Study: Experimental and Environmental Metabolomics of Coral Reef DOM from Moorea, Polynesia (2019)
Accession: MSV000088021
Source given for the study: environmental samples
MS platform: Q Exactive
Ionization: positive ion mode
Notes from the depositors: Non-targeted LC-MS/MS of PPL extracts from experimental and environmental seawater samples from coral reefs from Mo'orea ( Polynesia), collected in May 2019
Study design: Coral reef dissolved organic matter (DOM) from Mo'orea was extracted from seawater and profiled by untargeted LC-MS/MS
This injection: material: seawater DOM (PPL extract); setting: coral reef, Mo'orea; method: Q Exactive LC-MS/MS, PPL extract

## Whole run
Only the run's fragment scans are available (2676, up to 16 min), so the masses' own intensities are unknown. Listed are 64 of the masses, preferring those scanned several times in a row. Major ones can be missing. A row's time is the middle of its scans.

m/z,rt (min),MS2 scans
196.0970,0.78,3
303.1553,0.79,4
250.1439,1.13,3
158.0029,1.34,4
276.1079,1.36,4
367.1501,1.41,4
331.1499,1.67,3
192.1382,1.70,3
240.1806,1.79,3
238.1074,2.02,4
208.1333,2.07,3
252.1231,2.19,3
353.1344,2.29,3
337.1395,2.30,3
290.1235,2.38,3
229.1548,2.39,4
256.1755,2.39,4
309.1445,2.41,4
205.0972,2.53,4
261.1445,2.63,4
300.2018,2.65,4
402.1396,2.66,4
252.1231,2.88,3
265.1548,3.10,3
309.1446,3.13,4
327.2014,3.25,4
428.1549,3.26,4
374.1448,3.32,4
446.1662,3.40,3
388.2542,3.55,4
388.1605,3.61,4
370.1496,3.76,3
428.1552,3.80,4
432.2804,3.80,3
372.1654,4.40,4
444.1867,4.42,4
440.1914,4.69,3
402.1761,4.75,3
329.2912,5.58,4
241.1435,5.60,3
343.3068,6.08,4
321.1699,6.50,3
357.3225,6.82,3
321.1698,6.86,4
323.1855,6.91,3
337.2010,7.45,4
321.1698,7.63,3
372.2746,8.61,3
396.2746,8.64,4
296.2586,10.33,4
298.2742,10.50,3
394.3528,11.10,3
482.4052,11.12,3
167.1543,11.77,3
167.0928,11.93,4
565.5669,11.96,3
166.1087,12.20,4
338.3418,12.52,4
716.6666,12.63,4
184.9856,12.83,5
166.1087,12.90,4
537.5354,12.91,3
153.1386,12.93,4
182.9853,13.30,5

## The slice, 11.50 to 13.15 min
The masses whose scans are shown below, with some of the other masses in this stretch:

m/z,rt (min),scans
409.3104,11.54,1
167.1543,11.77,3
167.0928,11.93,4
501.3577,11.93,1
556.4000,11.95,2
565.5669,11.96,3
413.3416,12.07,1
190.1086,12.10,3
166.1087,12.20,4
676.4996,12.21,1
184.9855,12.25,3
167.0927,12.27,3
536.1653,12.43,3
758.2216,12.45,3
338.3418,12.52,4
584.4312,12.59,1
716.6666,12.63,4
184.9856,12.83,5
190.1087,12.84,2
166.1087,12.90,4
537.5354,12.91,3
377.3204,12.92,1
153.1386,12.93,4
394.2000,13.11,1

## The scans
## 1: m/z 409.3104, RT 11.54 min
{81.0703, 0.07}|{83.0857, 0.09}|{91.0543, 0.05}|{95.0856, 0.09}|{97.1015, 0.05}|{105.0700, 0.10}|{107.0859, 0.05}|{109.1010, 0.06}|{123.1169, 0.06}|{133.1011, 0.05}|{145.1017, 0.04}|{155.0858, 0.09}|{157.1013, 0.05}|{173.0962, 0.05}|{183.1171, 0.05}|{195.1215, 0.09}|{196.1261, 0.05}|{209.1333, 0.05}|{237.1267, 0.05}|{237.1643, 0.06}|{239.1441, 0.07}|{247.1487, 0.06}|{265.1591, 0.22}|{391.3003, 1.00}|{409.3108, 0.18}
Ion formula probably C28H41O2+. Confidence 0.79.
Peak formulas, by exact mass: 81.0703 = C6H9+; 83.0857 = C6H11+; 91.0543 = C7H7+; 95.0856 = C7H11+; 97.1015 = C7H13+; 105.0700 = C8H9+; 107.0859 = C8H11+; 109.1010 = C8H13+; 123.1169 = C9H15+; 133.1011 = C10H13+; 145.1017 = C11H13+; 155.0858 = C12H11+; 157.1013 = C12H13+; 173.0962 = C12H13O+; 183.1171 = C14H15+; 209.1333 = C16H17+; 237.1267 = C17H17O+; 237.1643 = C18H21+; 239.1441 = C17H19O+; 265.1591 = C19H21O+; 391.3003 = C28H39O+ (H2O lost); 409.3108 = C28H41O2+ (precursor)

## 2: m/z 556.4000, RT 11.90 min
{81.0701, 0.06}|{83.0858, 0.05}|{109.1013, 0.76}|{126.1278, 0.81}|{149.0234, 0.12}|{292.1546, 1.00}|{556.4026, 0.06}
The ion is best explained as C34H54NO5+.
Peak formulas, by exact mass: 81.0701 = C6H9+; 83.0858 = C6H11+; 109.1013 = C8H13+; 126.1278 = C8H16N+; 149.0234 = C8H5O3+; 292.1546 = C16H22NO4+; 556.4026 = C34H54NO5+ (precursor)

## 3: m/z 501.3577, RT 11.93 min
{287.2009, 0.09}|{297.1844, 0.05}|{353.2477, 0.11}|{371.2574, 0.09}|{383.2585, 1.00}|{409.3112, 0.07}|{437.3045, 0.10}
Composition C31H49O5+; not identified further. Confidence 0.95.
Peak formulas, by exact mass: 287.2009 = C19H27O2+; 297.1844 = C20H25O2+; 353.2477 = C24H33O2+; 371.2574 = C24H35O3+; 383.2585 = C25H35O3+; 409.3112 = C28H41O2+ (C3H8O3 lost); 437.3045 = C29H41O3+

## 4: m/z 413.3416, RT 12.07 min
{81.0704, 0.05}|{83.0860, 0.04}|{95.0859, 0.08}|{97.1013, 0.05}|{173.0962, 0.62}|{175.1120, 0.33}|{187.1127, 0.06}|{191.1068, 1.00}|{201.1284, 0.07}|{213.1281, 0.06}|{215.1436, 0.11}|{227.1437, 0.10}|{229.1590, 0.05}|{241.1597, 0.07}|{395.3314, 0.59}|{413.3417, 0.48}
Likely formula C28H44O2 ([M+H]+, ion C28H45O2+). Confidence 0.96.
Peak formulas, by exact mass: 81.0704 = C6H9+; 83.0860 = C6H11+; 95.0859 = C7H11+; 97.1013 = C7H13+; 173.0962 = C12H13O+; 175.1120 = C12H15O+; 187.1127 = C13H15O+; 191.1068 = C12H15O2+; 201.1284 = C14H17O+; 213.1281 = C15H17O+; 215.1436 = C15H19O+; 227.1437 = C16H19O+; 229.1590 = C16H21O+; 241.1597 = C17H21O+; 395.3314 = C28H43O+ (H2O lost); 413.3417 = C28H45O2+ (precursor)
Ranked candidates for C28H44O2 [M+H]+: CC(C)C(C)CCC(C)C1CCC2C3=C(CCC21C)C1(C)CCC(O)CC1=CC3=O (in silico), p=0.20; other, p=0.80

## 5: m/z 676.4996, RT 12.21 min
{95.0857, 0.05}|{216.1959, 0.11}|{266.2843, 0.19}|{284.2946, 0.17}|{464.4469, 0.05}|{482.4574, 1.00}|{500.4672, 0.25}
Likely formula C36H69NO10 ([M+H]+, ion C36H70NO10+). Confidence 0.96.
Peak formulas, by exact mass: 95.0857 = C7H11+; 216.1959 = C12H26NO2+; 266.2843 = C18H36N+; 284.2946 = C18H38NO+; 464.4469 = C30H58NO2+; 482.4574 = C30H60NO3+; 500.4672 = C30H62NO4+
Ranked candidates for C36H69NO10 [M+H]+: CCCCCCCCCCCCCCCC(O)C(COC1OC(C(=O)O)C(O)C(O)C1O)NC(=O)C(O)CCCCCCCCCC (in silico), p=0.19; other, p=0.81

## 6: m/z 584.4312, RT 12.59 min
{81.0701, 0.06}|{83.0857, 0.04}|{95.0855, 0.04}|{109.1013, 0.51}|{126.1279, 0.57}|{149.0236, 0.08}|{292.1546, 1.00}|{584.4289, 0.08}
Ion formula probably C36H58NO5+. Confidence 0.83.
Peak formulas, by exact mass: 81.0701 = C6H9+; 83.0857 = C6H11+; 95.0855 = C7H11+; 109.1013 = C8H13+; 126.1279 = C8H16N+; 149.0236 = C8H5O3+; 292.1546 = C16H22NO4+; 584.4289 = C36H58NO5+ (precursor)

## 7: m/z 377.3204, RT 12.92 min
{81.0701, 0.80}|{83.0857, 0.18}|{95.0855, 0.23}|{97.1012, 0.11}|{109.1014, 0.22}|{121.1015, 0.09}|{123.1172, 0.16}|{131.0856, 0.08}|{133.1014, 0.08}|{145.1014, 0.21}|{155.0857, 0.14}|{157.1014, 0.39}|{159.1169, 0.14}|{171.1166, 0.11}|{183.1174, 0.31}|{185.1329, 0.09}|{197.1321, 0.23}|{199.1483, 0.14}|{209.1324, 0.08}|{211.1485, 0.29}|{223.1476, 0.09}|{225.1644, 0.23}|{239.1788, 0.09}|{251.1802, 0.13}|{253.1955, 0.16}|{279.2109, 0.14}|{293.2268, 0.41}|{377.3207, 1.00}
Composition C28H41+; not identified further. Confidence 0.98.
Peak formulas, by exact mass: 81.0701 = C6H9+; 83.0857 = C6H11+; 95.0855 = C7H11+; 97.1012 = C7H13+; 109.1014 = C8H13+; 121.1015 = C9H13+; 123.1172 = C9H15+; 131.0856 = C10H11+; 133.1014 = C10H13+; 145.1014 = C11H13+; 155.0857 = C12H11+; 157.1014 = C12H13+; 159.1169 = C12H15+; 171.1166 = C13H15+; 183.1174 = C14H15+; 185.1329 = C14H17+; 197.1321 = C15H17+; 199.1483 = C15H19+; 209.1324 = C16H17+; 211.1485 = C16H19+; 223.1476 = C17H19+; 225.1644 = C17H21+; 239.1788 = C18H23+; 251.1802 = C19H23+; 253.1955 = C19H25+; 279.2109 = C21H27+ (C7H14 lost); 293.2268 = C22H29+ (C6H12 lost); 377.3207 = C28H41+ (precursor)

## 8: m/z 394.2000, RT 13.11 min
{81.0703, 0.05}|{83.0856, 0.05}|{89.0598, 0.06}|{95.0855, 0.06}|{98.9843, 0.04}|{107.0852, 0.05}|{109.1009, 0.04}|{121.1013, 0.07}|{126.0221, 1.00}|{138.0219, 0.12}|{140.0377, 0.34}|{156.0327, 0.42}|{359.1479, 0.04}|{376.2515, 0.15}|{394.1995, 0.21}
Small ions: 121.1013 C9H13+, 95.0855 C7H11+, 89.0598 C4H9O2+.

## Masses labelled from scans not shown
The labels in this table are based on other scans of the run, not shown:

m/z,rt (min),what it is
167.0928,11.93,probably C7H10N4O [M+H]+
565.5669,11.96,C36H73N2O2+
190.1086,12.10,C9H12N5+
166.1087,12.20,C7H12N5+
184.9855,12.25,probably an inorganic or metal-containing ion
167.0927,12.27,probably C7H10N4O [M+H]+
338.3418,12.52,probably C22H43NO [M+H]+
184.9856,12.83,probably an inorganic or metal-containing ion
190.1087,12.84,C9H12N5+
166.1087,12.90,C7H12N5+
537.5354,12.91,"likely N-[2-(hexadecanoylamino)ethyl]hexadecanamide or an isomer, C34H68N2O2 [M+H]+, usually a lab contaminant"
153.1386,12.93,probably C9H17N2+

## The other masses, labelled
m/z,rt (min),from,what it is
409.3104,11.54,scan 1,tentatively C28H41O2+
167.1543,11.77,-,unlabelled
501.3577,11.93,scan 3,C31H49O5+
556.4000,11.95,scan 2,C34H54NO5+
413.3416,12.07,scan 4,probably C28H44O2 [M+H]+
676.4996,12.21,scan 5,probably C36H69NO10 [M+H]+
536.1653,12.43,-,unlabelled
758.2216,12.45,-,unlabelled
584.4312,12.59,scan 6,tentatively C36H58NO5+
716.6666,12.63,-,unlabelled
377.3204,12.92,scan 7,C28H41+
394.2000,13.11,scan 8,unlabelled